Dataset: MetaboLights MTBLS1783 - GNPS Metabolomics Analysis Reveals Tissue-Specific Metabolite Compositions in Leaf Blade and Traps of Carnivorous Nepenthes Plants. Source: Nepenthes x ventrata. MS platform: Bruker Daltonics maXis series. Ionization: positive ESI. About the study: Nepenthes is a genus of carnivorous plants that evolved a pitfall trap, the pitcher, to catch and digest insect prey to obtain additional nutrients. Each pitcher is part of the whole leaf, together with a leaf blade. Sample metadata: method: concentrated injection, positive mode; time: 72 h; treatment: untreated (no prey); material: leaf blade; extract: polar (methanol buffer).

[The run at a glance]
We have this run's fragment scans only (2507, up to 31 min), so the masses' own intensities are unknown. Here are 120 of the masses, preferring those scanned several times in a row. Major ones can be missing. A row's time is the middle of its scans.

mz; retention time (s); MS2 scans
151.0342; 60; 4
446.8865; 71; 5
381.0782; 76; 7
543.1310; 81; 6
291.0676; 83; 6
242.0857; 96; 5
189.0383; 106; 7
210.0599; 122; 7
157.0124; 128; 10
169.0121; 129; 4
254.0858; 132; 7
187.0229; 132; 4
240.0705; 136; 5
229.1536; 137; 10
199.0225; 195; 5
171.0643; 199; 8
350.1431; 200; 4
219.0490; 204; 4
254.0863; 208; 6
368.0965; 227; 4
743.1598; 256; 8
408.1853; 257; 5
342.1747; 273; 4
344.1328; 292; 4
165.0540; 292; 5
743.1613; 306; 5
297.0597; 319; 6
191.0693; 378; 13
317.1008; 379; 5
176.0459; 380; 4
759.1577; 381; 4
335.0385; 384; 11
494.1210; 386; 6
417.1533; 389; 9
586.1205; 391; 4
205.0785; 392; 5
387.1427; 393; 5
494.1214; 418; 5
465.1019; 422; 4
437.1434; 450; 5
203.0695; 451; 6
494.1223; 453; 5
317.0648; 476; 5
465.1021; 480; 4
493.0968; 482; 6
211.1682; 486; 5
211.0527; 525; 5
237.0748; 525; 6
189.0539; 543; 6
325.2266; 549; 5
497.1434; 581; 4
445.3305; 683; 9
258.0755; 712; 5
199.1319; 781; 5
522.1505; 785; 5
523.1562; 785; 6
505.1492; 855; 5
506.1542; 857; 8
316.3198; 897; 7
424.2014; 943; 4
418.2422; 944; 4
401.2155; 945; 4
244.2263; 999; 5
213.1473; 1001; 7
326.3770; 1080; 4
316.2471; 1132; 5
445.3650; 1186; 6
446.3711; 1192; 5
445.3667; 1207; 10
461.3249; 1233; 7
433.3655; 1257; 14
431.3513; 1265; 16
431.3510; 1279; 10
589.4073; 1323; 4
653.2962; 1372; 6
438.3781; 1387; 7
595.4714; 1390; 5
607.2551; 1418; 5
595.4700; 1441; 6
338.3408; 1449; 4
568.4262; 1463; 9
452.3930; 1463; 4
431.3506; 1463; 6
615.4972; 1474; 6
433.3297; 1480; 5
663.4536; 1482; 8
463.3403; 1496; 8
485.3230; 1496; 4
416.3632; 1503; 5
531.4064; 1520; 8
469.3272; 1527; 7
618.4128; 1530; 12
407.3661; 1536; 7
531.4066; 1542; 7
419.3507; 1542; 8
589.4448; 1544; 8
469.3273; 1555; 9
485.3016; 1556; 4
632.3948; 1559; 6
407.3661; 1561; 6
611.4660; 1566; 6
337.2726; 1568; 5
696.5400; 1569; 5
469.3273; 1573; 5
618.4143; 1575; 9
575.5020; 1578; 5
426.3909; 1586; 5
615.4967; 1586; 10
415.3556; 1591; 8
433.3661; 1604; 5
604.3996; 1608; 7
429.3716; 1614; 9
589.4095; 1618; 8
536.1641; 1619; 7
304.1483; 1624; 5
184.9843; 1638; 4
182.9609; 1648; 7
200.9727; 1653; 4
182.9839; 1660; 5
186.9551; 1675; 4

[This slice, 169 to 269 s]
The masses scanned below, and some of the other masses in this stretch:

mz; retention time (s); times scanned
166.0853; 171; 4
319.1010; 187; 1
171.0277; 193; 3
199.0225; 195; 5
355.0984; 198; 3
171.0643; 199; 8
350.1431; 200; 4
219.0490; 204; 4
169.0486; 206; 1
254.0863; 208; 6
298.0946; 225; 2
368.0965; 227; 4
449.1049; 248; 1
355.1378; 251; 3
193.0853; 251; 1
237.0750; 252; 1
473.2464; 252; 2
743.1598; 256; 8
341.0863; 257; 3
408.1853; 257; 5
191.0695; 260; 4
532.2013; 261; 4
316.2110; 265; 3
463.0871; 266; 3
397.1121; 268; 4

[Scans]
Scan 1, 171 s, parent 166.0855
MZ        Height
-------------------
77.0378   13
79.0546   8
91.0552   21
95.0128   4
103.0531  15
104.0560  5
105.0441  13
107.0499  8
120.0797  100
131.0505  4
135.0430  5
Tentative: Phenylalanine (C9H11NO2, [M+H]+), NC(Cc1ccccc1)C(=O)O, or a close isomer.
Peaks: 120.0797 C8H10N+ (loss of CH2O2) | 107.0499 C7H7O+ (loss of C2H5NO) | 103.0531 C8H7+ (loss of CH5NO2) | 79.0546 C6H7+ (loss of C3H5NO2) | 77.0378 C6H5+ (loss of C3H7NO2)

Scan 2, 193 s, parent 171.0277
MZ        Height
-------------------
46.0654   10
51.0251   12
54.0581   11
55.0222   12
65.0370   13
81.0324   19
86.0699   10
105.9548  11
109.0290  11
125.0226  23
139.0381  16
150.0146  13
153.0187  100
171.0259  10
Likely formula C7H6O5 ([M+H]+, ion C7H7O5+).
Structure candidates for C7H6O5 [M+H]+, most likely first: Gallic acid, O=C(O)c1cc(O)c(O)c(O)c1, p=13% | 5-hydroxy-2-methyl-4-oxopyran-3-carboxylic acid, Cc1occ(O)c(=O)c1C(=O)O, p=9% | Phloroglucinol carboxylic acid, O=C(O)c1c(O)cc(O)cc1O, p=4% | something else, p=74%
Peaks: 153.0187 C7H5O4+ (loss of H2O) | 125.0226 C6H5O3+ (loss of CH2O2) | 109.0290 C6H5O2+ (loss of CH2O3) | 81.0324 C5H5O+ (loss of C2H2O4)

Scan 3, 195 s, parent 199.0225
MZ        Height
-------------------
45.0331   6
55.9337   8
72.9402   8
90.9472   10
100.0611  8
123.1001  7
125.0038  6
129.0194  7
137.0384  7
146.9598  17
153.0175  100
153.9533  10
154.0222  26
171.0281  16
Best ion formula, uncertain: C8H7O6+.
Structure candidates for C8H6O6 [M+H]+, most likely first: 4,4a,8,8a-tetrahydropyrano[4,3-c]pyran-1,3,5,7-tetrone, O=C1CC2C(=O)OC(=O)CC2C(=O)O1, p=24% | 2,4,5-Trioxy-phenylglyoxylsaure, O=C(O)C(=O)c1cc(O)c(O)cc1O, p=3% | something else, p=73%
Peaks: 171.0281 C7H7O5+ (loss of CO) | 153.0175 C7H5O4+ (loss of CH2O2)

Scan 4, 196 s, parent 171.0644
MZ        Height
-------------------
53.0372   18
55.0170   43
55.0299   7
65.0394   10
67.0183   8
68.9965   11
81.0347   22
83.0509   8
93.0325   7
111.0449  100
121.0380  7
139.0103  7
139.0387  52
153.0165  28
The ion is C8H11O4+. This scan alone may not settle the call.

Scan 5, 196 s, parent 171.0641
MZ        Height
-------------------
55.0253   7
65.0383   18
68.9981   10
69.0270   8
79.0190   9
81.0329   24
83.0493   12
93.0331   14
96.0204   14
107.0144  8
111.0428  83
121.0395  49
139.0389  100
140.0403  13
Likely formula C8H10O4 ([M+H]+, ion C8H11O4+). This scan alone may not settle the call.
Peaks: 139.0389 C7H7O3+ (loss of CH4O) | 96.0204 C5H4O2+• | 93.0331 C6H5O+ (loss of C2H6O3) | 83.0493 C5H7O+ (loss of C3H4O3) | 81.0329 C5H5O+ (loss of C3H6O3) | 65.0383 C5H5+ (loss of C3H6O4)

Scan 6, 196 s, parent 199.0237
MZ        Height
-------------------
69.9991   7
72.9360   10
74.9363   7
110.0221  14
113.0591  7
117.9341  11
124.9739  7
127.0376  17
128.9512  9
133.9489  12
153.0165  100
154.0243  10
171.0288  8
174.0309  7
Best ion formula, uncertain: C8H7O6+.

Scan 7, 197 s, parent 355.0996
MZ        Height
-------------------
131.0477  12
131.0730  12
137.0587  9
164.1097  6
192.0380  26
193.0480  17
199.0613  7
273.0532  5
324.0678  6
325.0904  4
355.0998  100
Likely formula C14H20O9 ([M+Na]+, ion C14H20NaO9+). This scan alone may not settle the call.
Structure candidates for C14H20O9 [M+Na]+, most likely first: Leonuriside A, COc1cc(O)cc(OC)c1OC1OC(CO)C(O)C(O)C1O, p=15% | Koaburaside, COc1cc(OC2OC(CO)C(O)C(O)C2O)cc(OC)c1O, p=9% | something else, p=76%
Peaks: 355.0998 precursor | 325.0904 C13H18NaO8+ (loss of CH2O) | 193.0480 C10H9O4+ | 192.0380 C8H9NaO4+• | 137.0587 C8H9O2+

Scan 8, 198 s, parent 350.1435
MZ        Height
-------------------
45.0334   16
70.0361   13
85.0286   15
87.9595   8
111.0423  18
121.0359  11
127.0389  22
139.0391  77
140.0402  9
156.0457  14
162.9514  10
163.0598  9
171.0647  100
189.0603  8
Comes out with scan 7, and the two masses fit one molecule, C14H20O9, as [M+Na]+ there and [M+NH4]+ here. The ion is then C14H24NO9+.
Structure candidates for C14H20O9 [M+NH4]+, most likely first: Koaburaside, COc1cc(OC2OC(CO)C(O)C(O)C2O)cc(OC)c1O, p=23% | Leonuriside A, COc1cc(O)cc(OC)c1OC1OC(CO)C(O)C(O)C1O, p=10% | COc1ccc(O)c(OC2OC(CO)C(O)C(O)C2O)c1OC, p=5% | something else, p=62%
Peaks: 171.0647 C8H11O4+ (loss of C6H13NO5) | 163.0598 C6H11O5+ (loss of C8H13NO4) | 139.0391 C7H7O3+ | 127.0389 C6H7O3+ | 85.0286 C4H5O2+ | 45.0334 C2H5O+

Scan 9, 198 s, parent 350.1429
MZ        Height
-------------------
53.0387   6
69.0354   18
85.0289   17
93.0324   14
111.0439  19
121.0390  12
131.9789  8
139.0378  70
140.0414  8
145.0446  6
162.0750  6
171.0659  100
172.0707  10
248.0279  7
Comes out with scan 7, and together they fit one molecule, C14H20O9, as [M+Na]+ there and [M+NH4]+ here. So this ion is probably C14H24NO9+.

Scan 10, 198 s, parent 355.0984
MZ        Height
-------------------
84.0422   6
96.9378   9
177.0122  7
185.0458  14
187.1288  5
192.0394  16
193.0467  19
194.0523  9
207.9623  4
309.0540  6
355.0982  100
The ion is C14H20NaO9+. This scan alone may not settle the call.

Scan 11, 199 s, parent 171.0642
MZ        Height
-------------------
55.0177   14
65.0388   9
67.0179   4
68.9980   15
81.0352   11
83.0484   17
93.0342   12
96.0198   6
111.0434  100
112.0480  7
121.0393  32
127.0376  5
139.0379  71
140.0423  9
Likely formula C8H10O4 ([M+H]+, ion C8H11O4+).
Peaks: 139.0379 C7H7O3+ (loss of CH4O) | 111.0434 C6H7O2+ (loss of C2H4O2) | 93.0342 C6H5O+ (loss of C2H6O3) | 83.0484 C5H7O+ (loss of C3H4O3) | 67.0179 C4H3O+ (loss of C4H8O3) | 65.0388 C5H5+ (loss of C3H6O4) | 55.0177 C3H3O+ (loss of C5H8O3)

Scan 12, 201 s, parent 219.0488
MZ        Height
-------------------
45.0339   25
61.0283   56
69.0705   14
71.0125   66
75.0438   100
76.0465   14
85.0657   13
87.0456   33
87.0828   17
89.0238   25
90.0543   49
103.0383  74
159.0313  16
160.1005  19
Best ion formula, uncertain: C8H11O7+. This scan alone may not settle the call.
Peaks: 103.0383 C4H7O3+ (loss of C4H4O4) | 89.0238 C3H5O3+ (loss of C5H6O4) | 75.0438 C3H7O2+ (loss of C5H4O5) | 71.0125 C3H3O2+ (loss of C5H8O5) | 69.0705 C5H9+ (loss of C3H2O7) | 61.0283 C2H5O2+ (loss of C6H6O5) | 45.0339 C2H5O+ (loss of C6H6O6)

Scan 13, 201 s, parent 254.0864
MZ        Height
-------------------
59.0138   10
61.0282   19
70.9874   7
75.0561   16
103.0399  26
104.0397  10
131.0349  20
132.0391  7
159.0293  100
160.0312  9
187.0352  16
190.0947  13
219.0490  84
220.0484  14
Best ion formula, uncertain: C8H16NO8+. This scan alone may not settle the call.
Peaks: 219.0490 C8H11O7+ (loss of H2O + NH3) | 159.0293 C6H7O5+ | 61.0282 C2H5O2+ (loss of C6H11NO6)

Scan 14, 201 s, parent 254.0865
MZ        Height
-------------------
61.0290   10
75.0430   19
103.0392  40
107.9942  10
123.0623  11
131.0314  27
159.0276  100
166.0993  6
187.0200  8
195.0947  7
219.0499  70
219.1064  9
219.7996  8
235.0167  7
Best ion formula, uncertain: C8H16NO8+. This scan alone may not settle the call.
Peaks: 219.0499 C8H11O7+ (loss of H2O + NH3) | 159.0276 C6H7O5+ | 103.0392 C4H7O3+ (loss of C4H9NO5) | 75.0430 C3H7O2+ (loss of C5H9NO6) | 61.0290 C2H5O2+ (loss of C6H11NO6)

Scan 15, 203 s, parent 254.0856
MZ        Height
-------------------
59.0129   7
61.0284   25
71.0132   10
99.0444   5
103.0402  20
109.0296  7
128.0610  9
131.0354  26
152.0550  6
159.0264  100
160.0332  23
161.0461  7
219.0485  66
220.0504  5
Best ion formula, uncertain: C8H16NO8+. This scan alone may not settle the call.

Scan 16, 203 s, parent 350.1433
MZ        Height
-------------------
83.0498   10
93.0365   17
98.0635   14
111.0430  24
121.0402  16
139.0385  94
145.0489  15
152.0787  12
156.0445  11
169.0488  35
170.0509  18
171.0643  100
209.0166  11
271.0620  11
Elutes with scan 7, and together they fit one molecule, C14H20O9, as [M+Na]+ there and [M+NH4]+ here. The ion is then C14H24NO9+.
Structure candidates for C14H20O9 [M+NH4]+, most likely first: Koaburaside, COc1cc(OC2OC(CO)C(O)C(O)C2O)cc(OC)c1O, p=31% | COc1ccc(O)c(OC2OC(CO)C(O)C(O)C2O)c1OC, p=7% | COc1cc(OC2OC(CO)C(O)C(O)C2O)cc(O)c1OC, p=4% | something else, p=58%
Peaks: 171.0643 C8H11O4+ (loss of C6H13NO5) | 169.0488 C8H9O4+ (loss of C6H15NO5) | 156.0445 C10H6NO+ | 145.0489 C6H9O4+ | 139.0385 C7H7O3+ | 111.0430 C6H7O2+ | 83.0498 C5H7O+

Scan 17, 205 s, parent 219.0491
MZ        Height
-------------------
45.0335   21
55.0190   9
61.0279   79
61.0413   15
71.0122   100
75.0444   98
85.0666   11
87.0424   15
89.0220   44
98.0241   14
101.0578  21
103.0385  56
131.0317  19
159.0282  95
Best ion formula, uncertain: C8H11O7+. This scan alone may not settle the call.
Peaks: 159.0282 C6H7O5+ (loss of C2H4O2) | 103.0385 C4H7O3+ (loss of C4H4O4) | 75.0444 C3H7O2+ (loss of C5H4O5) | 71.0122 C3H3O2+ (loss of C5H8O5) | 61.0279 C2H5O2+ (loss of C6H6O5) | 45.0335 C2H5O+ (loss of C6H6O6)

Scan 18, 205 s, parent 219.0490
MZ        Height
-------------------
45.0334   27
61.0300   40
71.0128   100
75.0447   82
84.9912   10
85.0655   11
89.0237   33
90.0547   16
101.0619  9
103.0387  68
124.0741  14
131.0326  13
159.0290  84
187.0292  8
Likely formula C8H10O7 ([M+H]+, ion C8H11O7+).
Peaks: 159.0290 C6H7O5+ (loss of C2H4O2) | 131.0326 C5H7O4+ (loss of C3H4O3) | 103.0387 C4H7O3+ (loss of C4H4O4) | 89.0237 C3H5O3+ (loss of C5H6O4) | 85.0655 C5H9O+ (loss of C3H2O6) | 84.9912 C3HO3+ (loss of C5H10O4) | 75.0447 C3H7O2+ (loss of C5H4O5) | 71.0128 C3H3O2+ (loss of C5H8O5) | 45.0334 C2H5O+ (loss of C6H6O6)

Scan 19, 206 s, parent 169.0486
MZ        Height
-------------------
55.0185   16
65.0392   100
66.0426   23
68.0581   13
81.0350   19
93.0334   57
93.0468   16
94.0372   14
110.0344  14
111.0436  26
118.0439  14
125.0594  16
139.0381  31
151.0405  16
The ion is C8H9O4+. May be an in-source fragment.
Peaks: 139.0381 C7H7O3+ (loss of CH2O) | 125.0594 C7H9O2+ (loss of CO2) | 111.0436 C6H7O2+ (loss of C2H2O2) | 93.0334 C6H5O+ (loss of C2H4O3) | 65.0392 C5H5+ (loss of C3H4O4) | 55.0185 C3H3O+ (loss of C5H6O3)

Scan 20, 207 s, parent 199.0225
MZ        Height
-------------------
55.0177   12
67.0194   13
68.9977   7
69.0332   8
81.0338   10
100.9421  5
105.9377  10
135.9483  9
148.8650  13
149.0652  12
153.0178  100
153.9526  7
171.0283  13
Likely formula C8H6O6 ([M+H]+, ion C8H7O6+).
Peaks: 171.0283 C7H7O5+ (loss of CO) | 153.0178 C7H5O4+ (loss of CH2O2) | 81.0338 C5H5O+ (loss of C3H2O5) | 69.0332 C4H5O+ (loss of C4H2O5) | 68.9977 C3HO2+ (loss of C5H6O4) | 55.0177 C3H3O+ (loss of C5H4O5)

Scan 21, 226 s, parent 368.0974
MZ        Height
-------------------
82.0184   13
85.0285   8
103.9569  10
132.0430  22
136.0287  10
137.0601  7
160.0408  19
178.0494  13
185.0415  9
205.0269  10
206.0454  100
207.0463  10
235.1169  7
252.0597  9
Best ion formula, uncertain: C16H18NO9+. This scan alone may not settle the call.
Peaks: 206.0454 C10H8NO4+ (loss of C6H10O5) | 178.0494 C9H8NO3+ (loss of C7H10O6) | 137.0601 C8H9O2+ | 85.0285 C4H5O2+

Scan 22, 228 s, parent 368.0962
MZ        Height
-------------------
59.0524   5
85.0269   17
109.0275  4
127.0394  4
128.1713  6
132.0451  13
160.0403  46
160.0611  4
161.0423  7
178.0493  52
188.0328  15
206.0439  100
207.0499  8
Likely formula C16H17NO9 ([M+H]+, ion C16H18NO9+).
Structure candidates for C16H17NO9 [M+H]+, most likely first: Xanthurenate-8-O-glucoside, O=C(O)c1cc(O)c2cccc(OC3OC(CO)C(O)C(O)C3O)c2n1, p=16% | something else, p=84%
Peaks: 206.0439 C10H8NO4+ (loss of C6H10O5) | 188.0328 C10H6NO3+ (loss of C6H12O6) | 178.0493 C9H8NO3+ (loss of C7H10O6) | 132.0451 C8H6NO+ | 127.0394 C6H7O3+ | 109.0275 C6H5O2+

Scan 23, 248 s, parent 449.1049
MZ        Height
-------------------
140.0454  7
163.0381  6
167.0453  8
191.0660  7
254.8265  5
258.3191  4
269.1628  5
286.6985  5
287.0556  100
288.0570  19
The ion is C21H21O11+. Class: Flavonoids.
Peaks: 287.0556 C15H11O6+ (loss of C6H10O5) | 163.0381 C9H7O3+

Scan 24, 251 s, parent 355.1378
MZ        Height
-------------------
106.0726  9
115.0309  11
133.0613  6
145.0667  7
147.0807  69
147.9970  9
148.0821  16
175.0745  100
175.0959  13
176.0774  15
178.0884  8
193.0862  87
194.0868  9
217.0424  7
Mass differences fit C6H10O5 to 193.0862, C6H12O6 to 175.0745.

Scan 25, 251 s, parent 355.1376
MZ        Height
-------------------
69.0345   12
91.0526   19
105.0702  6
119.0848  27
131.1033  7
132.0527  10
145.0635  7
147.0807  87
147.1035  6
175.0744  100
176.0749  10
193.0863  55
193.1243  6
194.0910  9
Likely formula C17H22O8 ([M+H]+, ion C17H23O8+).
Structure candidates for C17H22O8 [M+H]+, most likely first: CC1CC(=O)c2c(O)cccc2C1OC1OC(CO)C(O)C(O)C1O, p=10% | Cc1ccc(OC2OC(CO)C(O)C(O)C2O)c2c1CC(C)OC2=O (in silico), p=3% | something else, p=87%
Peaks: 193.0863 C11H13O3+ (loss of C6H10O5) | 175.0744 C11H11O2+ (loss of C6H12O6) | 147.0807 C10H11O+ | 145.0635 C10H9O+ | 119.0848 C9H11+ | 105.0702 C8H9+

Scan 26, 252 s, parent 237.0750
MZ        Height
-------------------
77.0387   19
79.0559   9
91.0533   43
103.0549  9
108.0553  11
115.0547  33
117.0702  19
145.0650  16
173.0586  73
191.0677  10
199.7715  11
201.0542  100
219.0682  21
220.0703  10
Likely formula C12H12O5 ([M+H]+, ion C12H13O5+).
Peaks: 201.0542 C12H9O3+ (loss of 2 H2O) | 173.0586 C11H9O2+ (loss of CH2O2 + H2O) | 145.0650 C10H9O+ (loss of C2H4O4) | 117.0702 C9H9+ (loss of C3H4O5) | 115.0547 C9H7+ (loss of C3H6O5) | 103.0549 C8H7+ (loss of C4H6O5) | 91.0533 C7H7+ (loss of C5H6O5) | 77.0387 C6H5+ (loss of C6H8O5)

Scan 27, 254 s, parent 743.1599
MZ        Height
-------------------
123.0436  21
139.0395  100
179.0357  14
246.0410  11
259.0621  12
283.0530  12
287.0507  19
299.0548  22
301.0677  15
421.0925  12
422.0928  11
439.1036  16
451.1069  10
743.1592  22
Best ion formula, uncertain: C35H35O16S+.
Peaks: 743.1592 precursor | 301.0677 C20H13OS+ | 299.0548 C16H11O6+ | 287.0507 C19H11OS+ | 259.0621 C11H15O5S+ | 179.0357 C6H11O4S+ | 139.0395 C7H7O3+ | 123.0436 C7H7O2+

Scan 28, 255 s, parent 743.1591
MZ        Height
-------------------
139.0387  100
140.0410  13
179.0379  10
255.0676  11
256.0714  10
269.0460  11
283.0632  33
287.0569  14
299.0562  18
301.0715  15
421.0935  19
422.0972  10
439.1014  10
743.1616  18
Best ion formula, uncertain: C35H35O16S+. This scan alone may not settle the call.
Peaks: 743.1616 precursor | 421.0935 C20H21O8S+ | 287.0569 C12H15O6S+ | 283.0632 C13H15O5S+ | 269.0460 C12H13O5S+ | 256.0714 C15H12O4+• | 255.0676 C12H15O4S+ | 179.0379 C6H11O4S+ | 139.0387 C7H7O3+

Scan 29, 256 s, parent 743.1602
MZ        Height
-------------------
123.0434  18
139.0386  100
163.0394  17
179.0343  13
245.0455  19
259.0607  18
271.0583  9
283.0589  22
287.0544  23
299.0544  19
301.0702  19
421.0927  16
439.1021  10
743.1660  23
Best ion formula, uncertain: C35H35O16S+. This scan alone may not settle the call.
Peaks: 743.1660 precursor | 301.0702 C16H13O6+ | 299.0544 C16H11O6+ | 287.0544 C15H11O6+ | 283.0589 C16H11O5+ | 259.0607 C14H11O5+ | 179.0343 C9H7O4+ | 163.0394 C9H7O3+ | 139.0386 C7H7O3+ | 123.0434 C7H7O2+

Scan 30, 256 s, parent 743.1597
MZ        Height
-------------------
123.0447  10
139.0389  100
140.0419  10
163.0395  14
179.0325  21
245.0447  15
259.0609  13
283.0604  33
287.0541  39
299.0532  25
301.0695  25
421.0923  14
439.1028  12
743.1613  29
Best ion formula, uncertain: C35H35O16S+. This scan alone may not settle the call.
Peaks: 743.1613 precursor | 301.0695 C16H13O6+ | 287.0541 C15H11O6+ | 283.0604 C16H11O5+ | 259.0609 C14H11O5+ | 245.0447 C13H9O5+ | 179.0325 C9H7O4+ | 163.0395 C9H7O3+ | 139.0389 C7H7O3+ | 123.0447 C7H7O2+

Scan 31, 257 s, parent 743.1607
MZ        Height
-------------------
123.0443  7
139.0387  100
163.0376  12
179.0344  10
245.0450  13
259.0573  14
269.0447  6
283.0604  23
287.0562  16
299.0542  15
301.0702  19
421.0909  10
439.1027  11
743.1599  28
Best ion formula, uncertain: C35H35O16S+. This scan alone may not settle the call.
Peaks: 743.1599 precursor | 301.0702 C16H13O6+ | 299.0542 C16H11O6+ | 283.0604 C16H11O5+ | 269.0447 C15H9O5+ | 259.0573 C18H11S+ | 245.0450 C13H9O5+ | 179.0344 C9H7O4+ | 163.0376 C9H7O3+ | 139.0387 C7H7O3+ | 123.0443 C7H7O2+

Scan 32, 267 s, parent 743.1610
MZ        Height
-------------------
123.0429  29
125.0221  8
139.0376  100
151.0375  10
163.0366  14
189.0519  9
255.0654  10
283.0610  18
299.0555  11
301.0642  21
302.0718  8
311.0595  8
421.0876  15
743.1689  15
Best ion formula, uncertain: C35H35O16S+. This scan alone may not settle the call.

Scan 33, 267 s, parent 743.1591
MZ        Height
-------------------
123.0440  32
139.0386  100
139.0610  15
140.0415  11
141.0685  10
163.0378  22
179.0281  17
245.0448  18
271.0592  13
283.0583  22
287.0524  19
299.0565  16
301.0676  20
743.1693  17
Best ion formula, uncertain: C35H35O16S+. This scan alone may not settle the call.
Peaks: 743.1693 precursor | 301.0676 C20H13OS+ | 299.0565 C13H15O6S+ | 287.0524 C19H11OS+ | 271.0592 C15H11O5+ | 245.0448 C13H9O5+ | 163.0378 C9H7O3+ | 139.0386 C7H7O3+ | 123.0440 C7H7O2+

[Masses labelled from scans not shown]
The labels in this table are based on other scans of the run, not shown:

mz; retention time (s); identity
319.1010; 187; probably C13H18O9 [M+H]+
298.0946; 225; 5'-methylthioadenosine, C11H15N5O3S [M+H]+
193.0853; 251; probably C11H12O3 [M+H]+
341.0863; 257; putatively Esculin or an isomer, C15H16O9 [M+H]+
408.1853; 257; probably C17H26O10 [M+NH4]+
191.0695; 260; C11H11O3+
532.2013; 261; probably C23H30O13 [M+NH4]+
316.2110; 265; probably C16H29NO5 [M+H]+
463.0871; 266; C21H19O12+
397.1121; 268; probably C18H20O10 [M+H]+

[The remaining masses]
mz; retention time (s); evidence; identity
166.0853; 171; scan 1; tentatively Phenylalanine or an isomer, C9H11NO2 [M+H]+
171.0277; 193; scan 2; probably C7H6O5 [M+H]+
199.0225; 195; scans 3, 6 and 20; probably C8H6O6 [M+H]+
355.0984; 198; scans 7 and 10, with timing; probably [M+Na]+ of the molecule that gives 350.1431 (C14H20O9)
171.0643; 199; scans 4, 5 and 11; probably C8H10O4 [M+H]+
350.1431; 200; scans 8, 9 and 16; probably C14H20O9 [M+NH4]+
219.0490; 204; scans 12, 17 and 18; probably C8H10O7 [M+H]+
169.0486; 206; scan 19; C8H9O4+
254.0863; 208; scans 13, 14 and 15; tentatively C8H16NO8+
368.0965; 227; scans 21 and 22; probably C16H17NO9 [M+H]+
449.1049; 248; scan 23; C21H21O11+
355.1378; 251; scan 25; probably C17H22O8 [M+H]+
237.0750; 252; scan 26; probably C12H12O5 [M+H]+
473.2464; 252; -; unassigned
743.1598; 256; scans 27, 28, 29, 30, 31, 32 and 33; tentatively C35H35O16S+

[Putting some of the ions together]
- At 200 s, 2 masses probably come from one molecule, C14H20O9: 350.1431 [M+NH4]+ and 355.0984 [M+Na]+.